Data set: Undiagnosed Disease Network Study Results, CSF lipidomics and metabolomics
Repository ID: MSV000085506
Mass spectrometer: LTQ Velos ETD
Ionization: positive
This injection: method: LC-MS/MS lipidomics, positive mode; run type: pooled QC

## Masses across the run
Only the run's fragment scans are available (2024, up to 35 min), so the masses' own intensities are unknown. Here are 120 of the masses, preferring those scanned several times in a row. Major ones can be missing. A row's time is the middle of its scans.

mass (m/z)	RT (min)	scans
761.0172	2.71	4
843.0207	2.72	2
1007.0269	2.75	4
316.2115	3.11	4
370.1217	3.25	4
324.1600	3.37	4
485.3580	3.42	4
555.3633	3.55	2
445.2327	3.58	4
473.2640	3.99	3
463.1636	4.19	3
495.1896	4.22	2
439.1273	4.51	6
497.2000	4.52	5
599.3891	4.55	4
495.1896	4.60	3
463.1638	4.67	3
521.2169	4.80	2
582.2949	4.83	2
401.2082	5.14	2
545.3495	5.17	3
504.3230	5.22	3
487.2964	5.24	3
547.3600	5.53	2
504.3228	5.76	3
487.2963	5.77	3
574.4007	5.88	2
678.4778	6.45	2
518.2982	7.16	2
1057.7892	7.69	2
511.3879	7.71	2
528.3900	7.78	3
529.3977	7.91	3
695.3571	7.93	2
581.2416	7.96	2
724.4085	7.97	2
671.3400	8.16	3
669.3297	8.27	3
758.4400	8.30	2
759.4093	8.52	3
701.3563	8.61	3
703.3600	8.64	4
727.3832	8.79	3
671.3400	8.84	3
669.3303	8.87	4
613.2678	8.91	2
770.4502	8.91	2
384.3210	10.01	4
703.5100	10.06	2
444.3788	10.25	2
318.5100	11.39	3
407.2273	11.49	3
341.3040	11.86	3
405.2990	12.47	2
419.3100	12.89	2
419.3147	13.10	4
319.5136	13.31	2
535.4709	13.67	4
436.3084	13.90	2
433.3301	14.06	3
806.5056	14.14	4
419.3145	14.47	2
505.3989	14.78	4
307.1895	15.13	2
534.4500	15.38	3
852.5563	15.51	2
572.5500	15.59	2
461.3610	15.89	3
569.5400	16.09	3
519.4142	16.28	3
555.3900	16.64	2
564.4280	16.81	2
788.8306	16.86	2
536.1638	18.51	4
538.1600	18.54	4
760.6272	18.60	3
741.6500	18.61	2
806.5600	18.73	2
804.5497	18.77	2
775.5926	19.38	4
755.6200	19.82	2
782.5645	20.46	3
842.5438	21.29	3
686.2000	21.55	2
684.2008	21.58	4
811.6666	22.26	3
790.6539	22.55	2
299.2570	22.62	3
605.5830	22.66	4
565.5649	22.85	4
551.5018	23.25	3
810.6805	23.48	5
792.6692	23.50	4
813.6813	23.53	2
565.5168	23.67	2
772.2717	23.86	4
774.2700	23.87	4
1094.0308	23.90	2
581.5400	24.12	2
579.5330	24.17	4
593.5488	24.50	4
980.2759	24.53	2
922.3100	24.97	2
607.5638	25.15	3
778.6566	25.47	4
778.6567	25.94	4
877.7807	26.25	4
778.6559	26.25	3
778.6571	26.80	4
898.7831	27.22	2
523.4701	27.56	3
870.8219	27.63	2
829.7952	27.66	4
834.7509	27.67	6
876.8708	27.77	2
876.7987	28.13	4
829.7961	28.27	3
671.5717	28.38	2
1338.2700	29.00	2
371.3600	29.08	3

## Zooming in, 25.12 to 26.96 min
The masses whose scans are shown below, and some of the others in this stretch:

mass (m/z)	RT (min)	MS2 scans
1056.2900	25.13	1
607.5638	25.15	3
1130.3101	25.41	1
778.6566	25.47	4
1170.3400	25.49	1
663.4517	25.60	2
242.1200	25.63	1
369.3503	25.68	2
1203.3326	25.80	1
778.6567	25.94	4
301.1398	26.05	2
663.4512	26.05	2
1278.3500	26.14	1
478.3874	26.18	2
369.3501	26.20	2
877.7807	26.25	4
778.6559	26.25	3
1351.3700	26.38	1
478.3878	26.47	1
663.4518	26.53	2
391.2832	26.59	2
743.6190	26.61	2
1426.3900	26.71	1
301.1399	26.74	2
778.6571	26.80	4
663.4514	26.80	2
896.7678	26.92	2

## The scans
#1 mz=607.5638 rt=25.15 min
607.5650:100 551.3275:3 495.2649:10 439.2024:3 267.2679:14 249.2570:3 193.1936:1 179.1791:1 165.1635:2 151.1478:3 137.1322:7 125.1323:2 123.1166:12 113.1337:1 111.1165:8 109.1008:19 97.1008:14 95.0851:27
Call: Ion formula C39H75O4+; adduct and structure open. (p = 1.00).
Fragment ions:
- m/z 95.0851 C7H11+
- m/z 97.1008 C7H13+
- m/z 109.1008 C8H13+
- m/z 111.1165 C8H15+
- m/z 123.1166 C9H15+
- m/z 125.1323 C9H17+
- m/z 137.1322 C10H17+
- m/z 151.1478 C11H19+
- m/z 165.1635 C12H21+
- m/z 249.2570 C18H33+
- m/z 267.2679 C18H35O+
- m/z 607.5650 C39H75O4+ (precursor)

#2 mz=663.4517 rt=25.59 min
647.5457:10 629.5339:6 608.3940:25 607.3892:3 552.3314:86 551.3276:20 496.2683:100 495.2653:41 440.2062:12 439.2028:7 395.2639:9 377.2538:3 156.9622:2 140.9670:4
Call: [M+H]+ of C42H63O4P, probably Tris(2,4-di-tert-butylphenyl)phosphate, CC(C)(C)c1ccc(OP(=O)(Oc2ccc(C(C)(C)C)cc2C(C)(C)C)Oc2ccc(C(C)(C)C)cc2C(C)(C)C)c(C(C)(C)C)c1.

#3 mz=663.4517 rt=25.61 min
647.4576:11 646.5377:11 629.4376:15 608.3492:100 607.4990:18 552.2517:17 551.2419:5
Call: Ion formula C42H64O4P+; adduct and structure open. This scan alone may not settle the call. Some main peaks are unassigned, so the spectrum may be mixed.

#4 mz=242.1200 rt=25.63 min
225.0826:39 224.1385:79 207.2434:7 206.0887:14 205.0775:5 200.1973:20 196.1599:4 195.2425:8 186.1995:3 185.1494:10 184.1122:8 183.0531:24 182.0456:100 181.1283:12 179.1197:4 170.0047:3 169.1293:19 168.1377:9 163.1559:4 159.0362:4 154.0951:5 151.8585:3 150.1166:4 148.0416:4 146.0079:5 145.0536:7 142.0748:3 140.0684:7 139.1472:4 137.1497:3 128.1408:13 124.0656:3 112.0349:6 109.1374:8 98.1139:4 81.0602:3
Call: Ion formula probably C12H20NO2S+. This scan alone may not settle the call. Some main peaks are unassigned, so the spectrum may be mixed.

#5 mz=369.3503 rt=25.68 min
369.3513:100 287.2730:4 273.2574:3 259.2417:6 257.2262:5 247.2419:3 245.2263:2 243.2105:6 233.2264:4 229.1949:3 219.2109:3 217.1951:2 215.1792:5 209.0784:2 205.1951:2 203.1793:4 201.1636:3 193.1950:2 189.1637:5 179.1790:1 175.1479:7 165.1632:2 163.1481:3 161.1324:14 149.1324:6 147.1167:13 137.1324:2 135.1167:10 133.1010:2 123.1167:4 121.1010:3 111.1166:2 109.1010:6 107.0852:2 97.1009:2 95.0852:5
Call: Ion formula C27H45+; adduct and structure open. (p = 1.00).
Fragment ions:
- m/z 95.0852 C7H11+
- m/z 97.1009 C7H13+
- m/z 107.0852 C8H11+
- m/z 109.1010 C8H13+
- m/z 111.1166 C8H15+
- m/z 121.1010 C9H13+
- m/z 123.1167 C9H15+
- m/z 133.1010 C10H13+
- m/z 135.1167 C10H15+
- m/z 137.1324 C10H17+
- m/z 147.1167 C11H15+
- m/z 149.1324 C11H17+
- m/z 161.1324 C12H17+
- m/z 163.1481 C12H19+
- m/z 165.1632 C12H21+
- m/z 175.1479 C13H19+ (C14H26 lost)
- m/z 179.1790 C13H23+ (C14H22 lost)
- m/z 189.1637 C14H21+ (C13H24 lost)
- m/z 193.1950 C14H25+ (C13H20 lost)
- m/z 201.1636 C15H21+ (C12H24 lost)
- m/z 203.1793 C15H23+ (C12H22 lost)
- m/z 205.1951 C15H25+ (C12H20 lost)
- m/z 215.1792 C16H23+ (C11H22 lost)
- m/z 217.1951 C16H25+ (C11H20 lost)
- m/z 219.2109 C16H27+ (C11H18 lost)
- m/z 229.1949 C17H25+ (C10H20 lost)
- m/z 233.2264 C17H29+ (C10H16 lost)
- m/z 243.2105 C18H27+ (C9H18 lost)
- m/z 245.2263 C18H29+ (C9H16 lost)
- m/z 247.2419 C18H31+ (C9H14 lost)
- m/z 257.2262 C19H29+ (C8H16 lost)
- m/z 259.2417 C19H31+ (C8H14 lost)
- m/z 273.2574 C20H33+ (C7H12 lost)
- m/z 287.2730 C21H35+ (C6H10 lost)
- m/z 369.3513 C27H45+ (precursor)

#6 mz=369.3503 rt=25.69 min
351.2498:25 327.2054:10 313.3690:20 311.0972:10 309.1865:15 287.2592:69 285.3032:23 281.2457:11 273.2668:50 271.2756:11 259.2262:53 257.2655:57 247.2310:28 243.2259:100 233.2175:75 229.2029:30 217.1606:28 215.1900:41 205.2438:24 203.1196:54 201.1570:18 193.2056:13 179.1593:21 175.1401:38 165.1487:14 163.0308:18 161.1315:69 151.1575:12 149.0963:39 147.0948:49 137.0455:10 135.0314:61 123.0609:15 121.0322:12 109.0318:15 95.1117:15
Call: Ion formula C27H45+; adduct and structure open. This scan alone may not settle the call. Some main peaks are unassigned, so the spectrum may be mixed.

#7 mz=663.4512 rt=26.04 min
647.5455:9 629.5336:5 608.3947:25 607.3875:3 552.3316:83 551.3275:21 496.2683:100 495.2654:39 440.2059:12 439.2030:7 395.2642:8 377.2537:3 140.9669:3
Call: [M+H]+ of C42H63O4P, probably Tris(2,4-di-tert-butylphenyl)phosphate, CC(C)(C)c1ccc(OP(=O)(Oc2ccc(C(C)(C)C)cc2C(C)(C)C)Oc2ccc(C(C)(C)C)cc2C(C)(C)C)c(C(C)(C)C)c1.

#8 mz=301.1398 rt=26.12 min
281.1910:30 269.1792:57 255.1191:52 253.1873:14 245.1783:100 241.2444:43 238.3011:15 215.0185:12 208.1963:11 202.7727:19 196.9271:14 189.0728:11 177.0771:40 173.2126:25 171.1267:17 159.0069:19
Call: Ion formula C16H22NaO4+; adduct and structure open. Another ion of the same compound would help confirm this.

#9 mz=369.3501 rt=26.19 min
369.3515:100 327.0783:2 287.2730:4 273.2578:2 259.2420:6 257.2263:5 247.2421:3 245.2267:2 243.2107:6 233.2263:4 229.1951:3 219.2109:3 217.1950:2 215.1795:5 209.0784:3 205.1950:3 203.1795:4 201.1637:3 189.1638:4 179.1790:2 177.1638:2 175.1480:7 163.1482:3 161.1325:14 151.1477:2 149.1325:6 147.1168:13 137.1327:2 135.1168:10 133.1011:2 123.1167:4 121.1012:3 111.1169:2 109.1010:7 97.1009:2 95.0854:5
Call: Ion formula C27H45+; adduct and structure open. (p = 1.00). Class: Steroids and steroid derivatives.
Fragment ions:
- m/z 95.0854 C7H11+
- m/z 97.1009 C7H13+
- m/z 109.1010 C8H13+
- m/z 111.1169 C8H15+
- m/z 121.1012 C9H13+
- m/z 123.1167 C9H15+
- m/z 133.1011 C10H13+
- m/z 135.1168 C10H15+
- m/z 137.1327 C10H17+
- m/z 147.1168 C11H15+
- m/z 149.1325 C11H17+
- m/z 151.1477 C11H19+
- m/z 161.1325 C12H17+
- m/z 163.1482 C12H19+
- m/z 175.1480 C13H19+ (C14H26 lost)
- m/z 177.1638 C13H21+ (C14H24 lost)
- m/z 179.1790 C13H23+ (C14H22 lost)
- m/z 189.1638 C14H21+ (C13H24 lost)
- m/z 201.1637 C15H21+ (C12H24 lost)
- m/z 203.1795 C15H23+ (C12H22 lost)
- m/z 205.1950 C15H25+ (C12H20 lost)
- m/z 215.1795 C16H23+ (C11H22 lost)
- m/z 217.1950 C16H25+ (C11H20 lost)
- m/z 219.2109 C16H27+ (C11H18 lost)
- m/z 229.1951 C17H25+ (C10H20 lost)
- m/z 233.2263 C17H29+ (C10H16 lost)
- m/z 243.2107 C18H27+ (C9H18 lost)
- m/z 245.2267 C18H29+ (C9H16 lost)
- m/z 247.2421 C18H31+ (C9H14 lost)
- m/z 257.2263 C19H29+ (C8H16 lost)
- m/z 259.2420 C19H31+ (C8H14 lost)
- m/z 273.2578 C20H33+ (C7H12 lost)
- m/z 287.2730 C21H35+ (C6H10 lost)
- m/z 369.3515 C27H45+ (precursor)

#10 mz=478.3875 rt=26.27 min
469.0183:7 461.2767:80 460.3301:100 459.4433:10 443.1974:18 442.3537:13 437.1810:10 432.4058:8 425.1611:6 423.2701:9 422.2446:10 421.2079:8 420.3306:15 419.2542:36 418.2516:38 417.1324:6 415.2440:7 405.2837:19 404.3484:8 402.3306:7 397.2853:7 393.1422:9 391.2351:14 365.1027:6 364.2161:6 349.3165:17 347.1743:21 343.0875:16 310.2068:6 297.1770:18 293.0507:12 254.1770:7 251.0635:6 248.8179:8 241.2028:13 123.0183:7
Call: Ion formula probably C29H52NO4+. This scan alone may not settle the call. Some main peaks are unassigned, so the spectrum may be mixed.

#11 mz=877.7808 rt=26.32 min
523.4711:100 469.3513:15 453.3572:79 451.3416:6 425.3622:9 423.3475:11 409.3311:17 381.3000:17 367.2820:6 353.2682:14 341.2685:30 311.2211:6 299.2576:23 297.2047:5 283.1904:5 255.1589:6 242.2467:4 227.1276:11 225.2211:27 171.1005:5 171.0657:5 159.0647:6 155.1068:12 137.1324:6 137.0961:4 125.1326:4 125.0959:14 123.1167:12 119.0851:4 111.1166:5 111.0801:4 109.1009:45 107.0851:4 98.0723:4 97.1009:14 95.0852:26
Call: Fragments with one fitting formula: 155.1068 C9H15O2+, 137.1324 C10H17+, 125.0959 C8H13O+, 123.1167 C9H15+, 109.1009 C8H13+, 97.1009 C7H13+, 95.0852 C7H11+.

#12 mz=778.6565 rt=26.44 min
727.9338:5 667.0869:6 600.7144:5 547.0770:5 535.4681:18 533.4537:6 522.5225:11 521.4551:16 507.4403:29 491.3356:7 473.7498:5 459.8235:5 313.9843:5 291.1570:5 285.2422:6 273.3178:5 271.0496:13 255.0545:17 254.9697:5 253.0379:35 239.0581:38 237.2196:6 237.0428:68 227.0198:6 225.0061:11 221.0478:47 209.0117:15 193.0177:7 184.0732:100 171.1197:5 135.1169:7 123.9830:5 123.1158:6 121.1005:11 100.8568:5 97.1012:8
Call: Fragments with one fitting formula: 135.1169 C10H15+, 121.1005 C9H13+, 97.1012 C7H13+.

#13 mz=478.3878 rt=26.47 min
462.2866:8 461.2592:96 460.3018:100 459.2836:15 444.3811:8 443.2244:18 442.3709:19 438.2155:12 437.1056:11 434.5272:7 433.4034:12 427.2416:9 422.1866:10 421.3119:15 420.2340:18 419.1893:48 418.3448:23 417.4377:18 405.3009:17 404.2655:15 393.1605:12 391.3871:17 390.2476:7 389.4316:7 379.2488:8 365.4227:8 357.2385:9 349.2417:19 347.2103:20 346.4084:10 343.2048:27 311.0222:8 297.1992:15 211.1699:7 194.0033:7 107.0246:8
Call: Ion formula probably C29H52NO4+. Some main peaks are unassigned, so the spectrum may be mixed.

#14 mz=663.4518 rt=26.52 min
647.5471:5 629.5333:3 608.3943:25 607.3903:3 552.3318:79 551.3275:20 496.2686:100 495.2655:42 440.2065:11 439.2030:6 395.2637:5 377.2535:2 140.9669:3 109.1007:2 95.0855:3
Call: [M+H]+ of C42H63O4P, probably Tris(2,4-di-tert-butylphenyl)phosphate, CC(C)(C)c1ccc(OP(=O)(Oc2ccc(C(C)(C)C)cc2C(C)(C)C)Oc2ccc(C(C)(C)C)cc2C(C)(C)C)c(C(C)(C)C)c1.

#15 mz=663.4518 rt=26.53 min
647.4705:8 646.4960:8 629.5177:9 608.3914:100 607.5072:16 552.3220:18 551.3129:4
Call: Ion formula C42H64O4P+; adduct and structure open. This scan alone may not settle the call. Some main peaks are unassigned, so the spectrum may be mixed.

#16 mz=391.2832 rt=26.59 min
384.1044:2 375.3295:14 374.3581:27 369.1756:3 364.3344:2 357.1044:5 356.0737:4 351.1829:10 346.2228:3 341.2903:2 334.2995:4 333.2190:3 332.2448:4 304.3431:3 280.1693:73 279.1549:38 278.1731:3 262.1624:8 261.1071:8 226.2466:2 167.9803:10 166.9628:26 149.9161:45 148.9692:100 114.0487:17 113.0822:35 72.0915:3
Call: Ion formula probably C24H39O4+. Some main peaks are unassigned, so the spectrum may be mixed.

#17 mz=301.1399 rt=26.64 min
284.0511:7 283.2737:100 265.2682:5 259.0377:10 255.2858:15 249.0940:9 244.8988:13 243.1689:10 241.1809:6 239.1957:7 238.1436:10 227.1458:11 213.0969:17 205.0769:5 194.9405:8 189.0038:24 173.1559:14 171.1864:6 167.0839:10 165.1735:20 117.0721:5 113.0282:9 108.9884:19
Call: Ion formula C16H22NaO4+; adduct and structure open. Another ion of the same compound would help confirm this.

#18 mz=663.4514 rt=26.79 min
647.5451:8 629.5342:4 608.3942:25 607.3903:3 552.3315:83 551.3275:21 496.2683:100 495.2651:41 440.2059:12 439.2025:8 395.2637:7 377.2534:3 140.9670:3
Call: [M+H]+ of C42H63O4P, probably Tris(2,4-di-tert-butylphenyl)phosphate, CC(C)(C)c1ccc(OP(=O)(Oc2ccc(C(C)(C)C)cc2C(C)(C)C)Oc2ccc(C(C)(C)C)cc2C(C)(C)C)c(C(C)(C)C)c1.

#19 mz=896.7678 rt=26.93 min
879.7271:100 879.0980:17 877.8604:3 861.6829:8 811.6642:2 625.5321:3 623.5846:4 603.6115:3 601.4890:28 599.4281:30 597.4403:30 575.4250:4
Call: Ion formula probably C57H102NO6+.

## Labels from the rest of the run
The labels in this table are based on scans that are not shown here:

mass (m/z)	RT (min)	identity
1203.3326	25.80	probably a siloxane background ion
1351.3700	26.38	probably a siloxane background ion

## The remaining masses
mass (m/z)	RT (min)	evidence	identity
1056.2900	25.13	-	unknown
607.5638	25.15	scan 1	C39H75O4+
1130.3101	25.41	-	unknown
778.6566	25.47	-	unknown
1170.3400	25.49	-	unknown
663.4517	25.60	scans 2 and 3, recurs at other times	likely Tris(2,4-di-tert-butylphenyl)phosphate, C42H63O4P [M+H]+, usually a lab contaminant (perhaps background, or a peak's tail)
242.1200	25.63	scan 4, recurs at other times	tentatively C12H20NO2S+ (the spectrum may be mixed) (perhaps background, or a peak's tail)
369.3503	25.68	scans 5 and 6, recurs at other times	C27H45+ (perhaps background, or a peak's tail)
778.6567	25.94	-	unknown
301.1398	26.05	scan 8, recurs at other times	probably C16H22NaO4+ (perhaps background, or a peak's tail)
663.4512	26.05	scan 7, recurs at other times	likely Tris(2,4-di-tert-butylphenyl)phosphate, C42H63O4P [M+H]+, usually a lab contaminant (perhaps background, or a peak's tail)
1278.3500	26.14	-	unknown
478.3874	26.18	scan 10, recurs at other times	tentatively C29H52NO4+ (the spectrum may be mixed) (perhaps background, or a peak's tail)
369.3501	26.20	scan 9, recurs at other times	C27H45+ (perhaps background, or a peak's tail)
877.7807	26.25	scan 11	unknown
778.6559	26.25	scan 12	unknown
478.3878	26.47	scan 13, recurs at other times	tentatively C29H52NO4+ (the spectrum may be mixed) (perhaps background, or a peak's tail)
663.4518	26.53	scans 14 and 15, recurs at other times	likely Tris(2,4-di-tert-butylphenyl)phosphate, C42H63O4P [M+H]+, usually a lab contaminant (perhaps background, or a peak's tail)
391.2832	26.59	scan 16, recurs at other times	tentatively C24H39O4+ (the spectrum may be mixed) (perhaps background, or a peak's tail)
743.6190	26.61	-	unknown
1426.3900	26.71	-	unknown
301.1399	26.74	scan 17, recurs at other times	probably C16H22NaO4+ (perhaps background, or a peak's tail)
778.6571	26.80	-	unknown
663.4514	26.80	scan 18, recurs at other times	likely Tris(2,4-di-tert-butylphenyl)phosphate, C42H63O4P [M+H]+, usually a lab contaminant (perhaps background, or a peak's tail)
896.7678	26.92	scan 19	tentatively C57H102NO6+